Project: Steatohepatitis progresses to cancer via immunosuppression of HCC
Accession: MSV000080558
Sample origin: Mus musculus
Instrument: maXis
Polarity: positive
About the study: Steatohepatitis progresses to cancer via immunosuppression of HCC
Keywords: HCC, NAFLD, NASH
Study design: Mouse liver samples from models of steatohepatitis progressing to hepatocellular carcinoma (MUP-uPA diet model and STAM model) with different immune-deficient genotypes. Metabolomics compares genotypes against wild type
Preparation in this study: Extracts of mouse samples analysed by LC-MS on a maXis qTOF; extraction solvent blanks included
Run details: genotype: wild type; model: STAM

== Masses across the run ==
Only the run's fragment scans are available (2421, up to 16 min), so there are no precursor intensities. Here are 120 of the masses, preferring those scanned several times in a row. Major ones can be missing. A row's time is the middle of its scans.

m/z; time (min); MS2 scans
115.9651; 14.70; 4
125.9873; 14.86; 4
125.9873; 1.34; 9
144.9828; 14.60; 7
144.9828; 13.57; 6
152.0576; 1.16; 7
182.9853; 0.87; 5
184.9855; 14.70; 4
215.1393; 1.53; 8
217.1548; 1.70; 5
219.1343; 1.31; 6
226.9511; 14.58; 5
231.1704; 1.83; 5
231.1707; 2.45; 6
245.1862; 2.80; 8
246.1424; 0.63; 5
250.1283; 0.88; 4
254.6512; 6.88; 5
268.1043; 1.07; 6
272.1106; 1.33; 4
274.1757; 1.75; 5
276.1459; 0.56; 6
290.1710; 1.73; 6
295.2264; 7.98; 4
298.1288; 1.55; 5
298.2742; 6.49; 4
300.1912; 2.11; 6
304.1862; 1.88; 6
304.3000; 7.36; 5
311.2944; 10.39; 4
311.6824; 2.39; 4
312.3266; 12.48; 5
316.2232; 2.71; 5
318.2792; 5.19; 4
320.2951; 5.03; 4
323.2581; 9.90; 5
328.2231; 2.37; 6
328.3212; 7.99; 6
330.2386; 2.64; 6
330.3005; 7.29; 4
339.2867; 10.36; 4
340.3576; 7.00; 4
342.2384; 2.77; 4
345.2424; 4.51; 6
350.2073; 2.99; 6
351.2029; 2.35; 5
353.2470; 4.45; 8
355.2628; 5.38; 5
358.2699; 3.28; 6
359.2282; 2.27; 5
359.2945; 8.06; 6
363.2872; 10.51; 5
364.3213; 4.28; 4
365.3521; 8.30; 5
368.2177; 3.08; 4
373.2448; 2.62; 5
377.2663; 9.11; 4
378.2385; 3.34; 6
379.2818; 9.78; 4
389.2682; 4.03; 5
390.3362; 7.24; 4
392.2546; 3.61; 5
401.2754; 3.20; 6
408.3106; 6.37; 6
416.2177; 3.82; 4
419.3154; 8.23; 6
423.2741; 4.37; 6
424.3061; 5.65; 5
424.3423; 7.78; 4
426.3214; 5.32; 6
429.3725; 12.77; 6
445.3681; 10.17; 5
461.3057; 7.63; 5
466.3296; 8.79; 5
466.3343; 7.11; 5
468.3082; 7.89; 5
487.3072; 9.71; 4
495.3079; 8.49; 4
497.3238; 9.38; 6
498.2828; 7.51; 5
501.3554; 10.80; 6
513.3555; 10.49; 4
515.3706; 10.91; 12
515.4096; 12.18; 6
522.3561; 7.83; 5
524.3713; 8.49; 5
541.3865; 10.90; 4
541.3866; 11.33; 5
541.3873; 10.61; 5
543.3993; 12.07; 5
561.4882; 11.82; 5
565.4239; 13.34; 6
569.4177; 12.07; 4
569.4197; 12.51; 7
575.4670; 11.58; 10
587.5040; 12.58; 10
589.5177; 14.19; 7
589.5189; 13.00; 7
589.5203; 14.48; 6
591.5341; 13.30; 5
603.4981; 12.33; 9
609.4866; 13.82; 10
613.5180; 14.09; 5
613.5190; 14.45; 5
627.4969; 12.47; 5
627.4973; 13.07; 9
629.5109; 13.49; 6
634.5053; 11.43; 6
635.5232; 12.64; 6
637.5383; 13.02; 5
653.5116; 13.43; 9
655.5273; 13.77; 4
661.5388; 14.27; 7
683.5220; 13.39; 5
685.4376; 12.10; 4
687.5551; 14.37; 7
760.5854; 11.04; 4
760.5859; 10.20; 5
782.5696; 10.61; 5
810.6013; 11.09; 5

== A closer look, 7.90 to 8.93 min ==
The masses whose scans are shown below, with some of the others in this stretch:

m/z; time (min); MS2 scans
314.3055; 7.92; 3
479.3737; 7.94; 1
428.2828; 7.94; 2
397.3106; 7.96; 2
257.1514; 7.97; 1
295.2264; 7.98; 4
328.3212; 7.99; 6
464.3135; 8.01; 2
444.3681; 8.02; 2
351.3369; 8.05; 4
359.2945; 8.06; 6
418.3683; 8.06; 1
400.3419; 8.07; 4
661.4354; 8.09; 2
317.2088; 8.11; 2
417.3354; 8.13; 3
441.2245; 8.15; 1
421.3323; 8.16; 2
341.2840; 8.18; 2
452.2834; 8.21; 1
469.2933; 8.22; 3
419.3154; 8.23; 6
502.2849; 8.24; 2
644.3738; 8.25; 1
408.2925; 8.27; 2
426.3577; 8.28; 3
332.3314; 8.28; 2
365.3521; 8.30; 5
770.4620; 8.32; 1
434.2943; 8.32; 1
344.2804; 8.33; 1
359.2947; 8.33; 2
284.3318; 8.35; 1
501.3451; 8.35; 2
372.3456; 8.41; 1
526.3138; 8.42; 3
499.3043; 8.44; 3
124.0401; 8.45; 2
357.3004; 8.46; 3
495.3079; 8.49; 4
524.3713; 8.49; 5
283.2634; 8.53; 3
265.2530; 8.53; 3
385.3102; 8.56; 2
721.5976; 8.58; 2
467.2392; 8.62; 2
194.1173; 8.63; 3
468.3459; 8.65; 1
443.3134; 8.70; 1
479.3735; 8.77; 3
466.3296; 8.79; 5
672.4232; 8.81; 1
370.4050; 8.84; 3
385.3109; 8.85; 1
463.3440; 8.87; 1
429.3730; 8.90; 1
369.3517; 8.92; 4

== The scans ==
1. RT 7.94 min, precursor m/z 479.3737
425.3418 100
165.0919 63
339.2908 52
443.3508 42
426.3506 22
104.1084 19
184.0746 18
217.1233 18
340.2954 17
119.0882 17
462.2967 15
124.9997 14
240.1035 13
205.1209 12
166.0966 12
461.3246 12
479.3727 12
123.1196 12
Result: The ion is C29H51O5+. Confidence 0.91.
Annotated peaks:
165.0919: C10H13O2+
217.1233: C14H17O2+
339.2908: C21H39O3+
425.3418: C29H45O2+ loss of 3 H2O
426.3506: C29H46O2+•
479.3727: C29H51O5+ precursor

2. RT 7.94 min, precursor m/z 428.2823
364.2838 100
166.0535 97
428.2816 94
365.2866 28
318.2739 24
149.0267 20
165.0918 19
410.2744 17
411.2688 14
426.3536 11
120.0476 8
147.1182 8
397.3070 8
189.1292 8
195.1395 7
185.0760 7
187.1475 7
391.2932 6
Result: Ion C23H42NO4S+, likely [M+H]+ of C23H41NO4S; structure open. Confidence 0.90.
Annotated peaks:
120.0476: C4H10NOS+
147.1182: C11H15+
149.0267: C5H9O3S+
165.0918: C10H13O2+
166.0535: C5H12NO3S+
195.1395: C12H19O2+
364.2838: C22H38NO3+ loss of CH4OS
410.2744: C23H40NO3S+ loss of H2O
428.2816: C23H42NO4S+ precursor

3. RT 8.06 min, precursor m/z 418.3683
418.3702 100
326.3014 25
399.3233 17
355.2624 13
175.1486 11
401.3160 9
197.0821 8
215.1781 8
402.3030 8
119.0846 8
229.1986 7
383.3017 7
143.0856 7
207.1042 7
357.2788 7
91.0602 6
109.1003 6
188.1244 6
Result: Best ion formula, uncertain: C27H48NO2+.

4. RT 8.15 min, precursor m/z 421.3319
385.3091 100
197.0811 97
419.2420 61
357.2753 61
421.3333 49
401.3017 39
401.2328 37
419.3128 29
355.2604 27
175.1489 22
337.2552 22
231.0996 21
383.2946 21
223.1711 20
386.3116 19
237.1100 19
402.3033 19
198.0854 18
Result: Best ion formula, uncertain: C26H45O4+.

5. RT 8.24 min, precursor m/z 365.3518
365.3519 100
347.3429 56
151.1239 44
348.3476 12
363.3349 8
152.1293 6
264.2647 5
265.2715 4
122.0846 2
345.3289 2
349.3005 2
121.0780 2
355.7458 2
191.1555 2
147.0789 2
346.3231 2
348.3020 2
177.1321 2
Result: Mass differences fit H2O to 347.3429. Candidate ion formulas, none certain: C23H45N2O+ 0.95. Top candidate: [M+H]+ of C23H44N2O. If C23H45N2O+: assigned product ions: 347.3429 C23H43N2+, 151.1239 C9H15N2+. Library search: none.

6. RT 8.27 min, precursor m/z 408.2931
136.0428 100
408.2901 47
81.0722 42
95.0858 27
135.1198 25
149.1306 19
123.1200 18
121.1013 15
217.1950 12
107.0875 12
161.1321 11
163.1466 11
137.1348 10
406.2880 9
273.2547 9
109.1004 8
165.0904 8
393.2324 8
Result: Ion C24H42NO2S+, likely [M+H]+ of C24H41NO2S; structure open. A better scan would help confirm this. Confidence 0.90.
Possible structures for C24H41NO2S [M+H]+ (probability):
COC(=O)C(N)CSCC=C(C)CCC=C(C)CCC=C(C)CCC=C(C)C: 0.34
COC(=O)C(CS)NCC=C(C)CCC=C(C)CCC=C(C)CCC=C(C)C: 0.04
COC(=O)C(N)CSC(C=C(C)CCC=C(C)C)CC=C(C)CCC=C(C)C: 0.03
not listed: 0.59
Annotated peaks:
95.0858: C7H11+
121.1013: C9H13+
136.0428: C4H10NO2S+
161.1321: C12H17+
217.1950: C16H25+

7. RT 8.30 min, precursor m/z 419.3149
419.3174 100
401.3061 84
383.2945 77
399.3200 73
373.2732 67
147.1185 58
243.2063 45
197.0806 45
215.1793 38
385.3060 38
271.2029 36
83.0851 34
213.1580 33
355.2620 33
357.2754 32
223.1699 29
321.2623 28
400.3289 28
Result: The ion is C26H43O4+.

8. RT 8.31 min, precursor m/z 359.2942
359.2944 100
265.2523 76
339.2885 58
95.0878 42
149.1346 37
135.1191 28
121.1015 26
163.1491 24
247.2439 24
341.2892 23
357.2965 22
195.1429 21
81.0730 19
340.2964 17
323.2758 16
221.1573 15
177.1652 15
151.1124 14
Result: Best ion formula, uncertain: C24H39O2+.

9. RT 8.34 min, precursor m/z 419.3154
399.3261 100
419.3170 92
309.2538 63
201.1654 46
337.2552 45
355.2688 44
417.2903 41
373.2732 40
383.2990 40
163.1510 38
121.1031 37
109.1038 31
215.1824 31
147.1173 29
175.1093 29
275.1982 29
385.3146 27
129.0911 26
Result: The ion is C26H43O4+. Much of the strong signal is not assigned to this ion.

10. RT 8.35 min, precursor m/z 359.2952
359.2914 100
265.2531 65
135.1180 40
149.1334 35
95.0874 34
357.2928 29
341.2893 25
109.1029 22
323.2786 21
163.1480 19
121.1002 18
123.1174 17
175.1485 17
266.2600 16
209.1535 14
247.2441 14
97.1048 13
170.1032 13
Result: Candidate ion formulas, none certain: C24H39O2+ 0.55. If C24H39O2+: assigned product ions: 265.2531 C18H33O+, 247.2441 C18H31+, 209.1535 C13H21O2+, 175.1485 C13H19+, 163.1480 C12H19+, 149.1334 C11H17+, 135.1180 C10H15+, 123.1174 C9H15+. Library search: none.

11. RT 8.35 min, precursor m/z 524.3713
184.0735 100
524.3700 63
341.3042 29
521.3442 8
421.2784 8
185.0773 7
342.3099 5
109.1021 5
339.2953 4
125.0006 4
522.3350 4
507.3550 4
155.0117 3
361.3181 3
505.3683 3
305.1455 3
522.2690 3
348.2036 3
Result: The ion is C26H55NO7P+. A better scan would help confirm this. Confidence 0.98.
Annotated peaks:
109.1021: C8H13+
125.0006: C2H6O4P+
184.0735: C5H15NO4P+
524.3700: C26H55NO7P+ precursor

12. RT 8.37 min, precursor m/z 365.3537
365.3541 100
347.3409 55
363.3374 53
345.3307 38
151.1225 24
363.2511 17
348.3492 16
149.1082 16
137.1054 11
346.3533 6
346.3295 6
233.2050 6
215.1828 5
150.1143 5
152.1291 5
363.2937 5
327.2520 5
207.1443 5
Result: By mass alone: 149.1082 C9H13N2+. No confident formula. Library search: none.

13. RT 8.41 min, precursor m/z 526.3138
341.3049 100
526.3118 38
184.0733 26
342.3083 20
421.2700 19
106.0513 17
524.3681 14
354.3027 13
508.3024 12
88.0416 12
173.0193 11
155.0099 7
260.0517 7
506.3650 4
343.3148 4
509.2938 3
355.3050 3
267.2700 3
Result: A weak lead: LPS 18:0, C24H48NO9P, [M+H]+. Confidence 0.55.
Annotated peaks:
155.0099: C3H8O5P+
184.0733: C5H15NO4P+
341.3049: C21H41O3+
354.3027: C21H40NO3+
508.3024: C24H47NO8P+ loss of H2O
526.3118: C24H49NO9P+ precursor

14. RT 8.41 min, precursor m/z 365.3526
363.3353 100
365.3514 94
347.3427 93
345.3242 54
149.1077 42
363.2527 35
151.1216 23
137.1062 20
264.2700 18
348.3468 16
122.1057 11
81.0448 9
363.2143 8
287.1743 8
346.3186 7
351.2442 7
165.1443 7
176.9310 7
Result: Mass differences fit H2O to 347.3427. By mass alone: 149.1077 C9H13N2+, 81.0448 C4H5N2+. No confident formula. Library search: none.

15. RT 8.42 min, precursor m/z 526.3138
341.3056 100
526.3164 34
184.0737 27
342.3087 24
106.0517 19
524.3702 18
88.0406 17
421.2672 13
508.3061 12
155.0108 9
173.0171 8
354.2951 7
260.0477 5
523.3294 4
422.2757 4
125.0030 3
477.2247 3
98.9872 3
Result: Likely the lipid LPS 18:0 (C24H48NO9P, [M+H]+). Confidence 0.75.
Annotated peaks:
155.0108: C3H8O5P+
184.0737: C5H15NO4P+
341.3056: C21H41O3+
508.3061: C24H47NO8P+ loss of H2O
526.3164: C24H49NO9P+ precursor

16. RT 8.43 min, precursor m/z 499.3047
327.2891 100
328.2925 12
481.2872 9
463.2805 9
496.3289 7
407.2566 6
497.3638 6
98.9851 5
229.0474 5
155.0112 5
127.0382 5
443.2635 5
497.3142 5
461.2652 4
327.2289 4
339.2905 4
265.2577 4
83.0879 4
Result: A weak lead: LPG 17:0, C23H47O9P, [M+H]+. Confidence 0.58.
Annotated peaks:
98.9851: H4O4P+
155.0112: C3H8O5P+
229.0474: C6H14O7P+
327.2891: C20H39O3+
407.2566: C20H40O6P+ loss of C3H8O3

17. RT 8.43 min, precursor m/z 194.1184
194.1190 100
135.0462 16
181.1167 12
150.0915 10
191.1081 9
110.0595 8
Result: Best ion formula, uncertain: C11H16NO2+. A better scan would help confirm this.

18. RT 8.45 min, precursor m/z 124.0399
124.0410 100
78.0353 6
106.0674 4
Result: The ion is C6H6NO2+. A better scan would help confirm this.

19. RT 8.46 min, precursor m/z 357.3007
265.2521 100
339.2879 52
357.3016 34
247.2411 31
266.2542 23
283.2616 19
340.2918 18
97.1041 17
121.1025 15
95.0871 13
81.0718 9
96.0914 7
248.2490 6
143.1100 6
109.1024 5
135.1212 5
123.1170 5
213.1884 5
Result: The ion is C21H41O4+. A better scan would help confirm this.

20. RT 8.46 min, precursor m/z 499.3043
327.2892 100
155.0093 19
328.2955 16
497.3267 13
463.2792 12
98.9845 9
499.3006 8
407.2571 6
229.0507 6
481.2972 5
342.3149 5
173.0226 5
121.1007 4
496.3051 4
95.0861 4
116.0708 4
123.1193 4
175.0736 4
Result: A weak lead: LPG 17:0, C23H47O9P, [M+H]+. A better scan would help confirm this. Confidence 0.53.
Annotated peaks:
98.9845: H4O4P+
121.1007: C9H13+
327.2892: C20H39O3+
407.2571: C20H40O6P+ loss of C3H8O3
499.3006: C23H48O9P+ precursor

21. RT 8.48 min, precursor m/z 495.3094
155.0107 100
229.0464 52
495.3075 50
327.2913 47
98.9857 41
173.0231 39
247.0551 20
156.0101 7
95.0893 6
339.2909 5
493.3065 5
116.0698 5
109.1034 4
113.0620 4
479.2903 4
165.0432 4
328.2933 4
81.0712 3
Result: A weak lead: LPG O-18:2, C24H47O8P, [M+H]+. A better scan would help confirm this. Confidence 0.53.
Annotated peaks:
155.0107: C3H8O5P+
327.2913: C20H39O3+
339.2909: C21H39O3+
495.3075: C24H48O8P+ precursor

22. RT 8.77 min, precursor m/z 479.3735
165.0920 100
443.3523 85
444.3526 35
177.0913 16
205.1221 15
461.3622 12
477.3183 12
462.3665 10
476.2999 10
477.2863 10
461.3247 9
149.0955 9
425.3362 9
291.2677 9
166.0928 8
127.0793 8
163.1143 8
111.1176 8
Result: Ion C29H51O5+, likely [M+H]+ of C29H50O5; structure open. Confidence 0.84.
Possible structures for C29H50O5 [M+H]+ (probability):
Cc1c(C)c2c(c(C)c1O)CCC(C)(CCCC(CO)CCCC(CO)CCCC(C)CO)O2: 0.20
CCC(O)C(O)CCC(C)(O)CCCC(C)CCCC1(C)CCc2c(C)c(O)c(C)c(C)c2O1: 0.05
not listed: 0.75
Annotated peaks:
111.1176: C8H15+
165.0920: C10H13O2+
177.0913: C11H13O2+
205.1221: C13H17O2+
291.2677: C20H35O+
443.3523: C29H47O3+ loss of 2 H2O
461.3622: C29H49O4+ loss of H2O

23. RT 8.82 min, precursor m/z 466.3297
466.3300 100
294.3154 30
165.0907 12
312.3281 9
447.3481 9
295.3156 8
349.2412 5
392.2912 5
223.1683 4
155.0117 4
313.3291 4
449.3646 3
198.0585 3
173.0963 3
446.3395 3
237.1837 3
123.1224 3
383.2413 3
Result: A weak lead: LPE O-18:1, C23H48NO6P, [M+H]+. Confidence 0.58.
Annotated peaks:
155.0117: C3H8O5P+
165.0907: C10H13O2+
173.0963: C12H13O+
294.3154: C20H40N+
312.3281: C20H42NO+
466.3300: C23H49NO6P+ precursor

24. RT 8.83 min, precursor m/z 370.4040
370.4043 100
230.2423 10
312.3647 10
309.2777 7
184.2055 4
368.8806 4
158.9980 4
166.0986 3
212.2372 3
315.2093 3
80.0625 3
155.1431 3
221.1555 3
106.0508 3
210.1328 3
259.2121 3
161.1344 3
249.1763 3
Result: Best ion formula, uncertain: C24H52NO+.

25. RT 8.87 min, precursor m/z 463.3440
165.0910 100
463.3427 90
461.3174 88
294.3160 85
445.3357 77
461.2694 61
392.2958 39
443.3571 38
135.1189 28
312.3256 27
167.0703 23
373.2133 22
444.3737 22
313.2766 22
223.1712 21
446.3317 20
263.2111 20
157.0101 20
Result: Best ion formula, uncertain: C28H47O5+. A better scan would help confirm this. Much of the strong signal is not assigned to this ion.

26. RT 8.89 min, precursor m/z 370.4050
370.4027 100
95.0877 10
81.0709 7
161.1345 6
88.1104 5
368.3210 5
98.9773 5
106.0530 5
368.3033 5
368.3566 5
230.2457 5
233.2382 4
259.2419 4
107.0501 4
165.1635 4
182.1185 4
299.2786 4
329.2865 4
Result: By mass alone: 165.1635 C12H21+, 107.0501 C7H7O+, 81.0709 C6H9+. No confident formula. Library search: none.

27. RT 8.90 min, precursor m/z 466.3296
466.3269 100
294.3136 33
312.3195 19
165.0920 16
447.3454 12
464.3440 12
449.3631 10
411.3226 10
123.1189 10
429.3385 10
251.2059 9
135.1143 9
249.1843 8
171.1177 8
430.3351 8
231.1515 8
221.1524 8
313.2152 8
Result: By mass alone: 171.1177 C13H15+. No confident formula. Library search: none.

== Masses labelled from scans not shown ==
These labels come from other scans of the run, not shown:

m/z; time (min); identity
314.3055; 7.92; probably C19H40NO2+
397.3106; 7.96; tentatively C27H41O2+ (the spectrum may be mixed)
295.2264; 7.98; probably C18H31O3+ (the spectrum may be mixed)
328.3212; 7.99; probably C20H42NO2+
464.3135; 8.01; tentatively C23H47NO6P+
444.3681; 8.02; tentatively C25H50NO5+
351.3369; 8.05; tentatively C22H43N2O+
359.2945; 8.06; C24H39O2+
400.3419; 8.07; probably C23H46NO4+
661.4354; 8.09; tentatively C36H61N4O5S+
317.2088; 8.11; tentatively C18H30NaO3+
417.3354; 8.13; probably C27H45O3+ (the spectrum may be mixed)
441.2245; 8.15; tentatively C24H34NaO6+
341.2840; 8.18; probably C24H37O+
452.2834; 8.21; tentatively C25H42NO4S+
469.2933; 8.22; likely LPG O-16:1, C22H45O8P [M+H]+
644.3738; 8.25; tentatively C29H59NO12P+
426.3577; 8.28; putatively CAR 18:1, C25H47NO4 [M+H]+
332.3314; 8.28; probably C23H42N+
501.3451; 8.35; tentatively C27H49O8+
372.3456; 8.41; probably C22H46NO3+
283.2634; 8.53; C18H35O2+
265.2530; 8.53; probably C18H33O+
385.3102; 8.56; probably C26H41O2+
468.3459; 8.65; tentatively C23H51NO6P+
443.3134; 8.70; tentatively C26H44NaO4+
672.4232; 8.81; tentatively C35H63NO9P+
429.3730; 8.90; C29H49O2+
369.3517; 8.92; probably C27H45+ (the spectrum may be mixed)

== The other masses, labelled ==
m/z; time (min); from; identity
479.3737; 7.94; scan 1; C29H51O5+
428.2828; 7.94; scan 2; probably C23H41NO4S [M+H]+
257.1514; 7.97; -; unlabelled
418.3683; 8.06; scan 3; tentatively C27H48NO2+
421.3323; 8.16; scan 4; tentatively C26H45O4+
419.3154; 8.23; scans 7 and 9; probably C26H43O4+
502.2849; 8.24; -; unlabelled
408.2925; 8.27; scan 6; probably C24H41NO2S [M+H]+
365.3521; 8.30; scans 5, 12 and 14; unlabelled
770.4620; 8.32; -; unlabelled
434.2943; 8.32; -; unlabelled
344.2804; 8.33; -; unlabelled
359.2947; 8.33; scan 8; tentatively C24H39O2+
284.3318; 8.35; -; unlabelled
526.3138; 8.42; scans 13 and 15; likely LPS 18:0, C24H48NO9P [M+H]+
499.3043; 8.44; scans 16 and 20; tentatively LPG 17:0, C23H47O9P [M+H]+
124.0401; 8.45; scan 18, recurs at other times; probably C6H6NO2+ (perhaps background, or a peak's tail)
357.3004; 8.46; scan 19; probably C21H41O4+
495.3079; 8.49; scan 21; tentatively LPG O-18:2, C24H47O8P [M+H]+
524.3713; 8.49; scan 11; probably C26H55NO7P+
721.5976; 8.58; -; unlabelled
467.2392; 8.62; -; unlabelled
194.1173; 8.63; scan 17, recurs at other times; tentatively C11H16NO2+ (perhaps background, or a peak's tail)
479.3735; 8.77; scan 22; probably C29H50O5 [M+H]+
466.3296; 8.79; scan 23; tentatively LPE O-18:1, C23H48NO6P [M+H]+
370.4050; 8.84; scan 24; tentatively C24H52NO+
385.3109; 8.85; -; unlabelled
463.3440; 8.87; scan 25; tentatively C28H47O5+ (the spectrum may be mixed)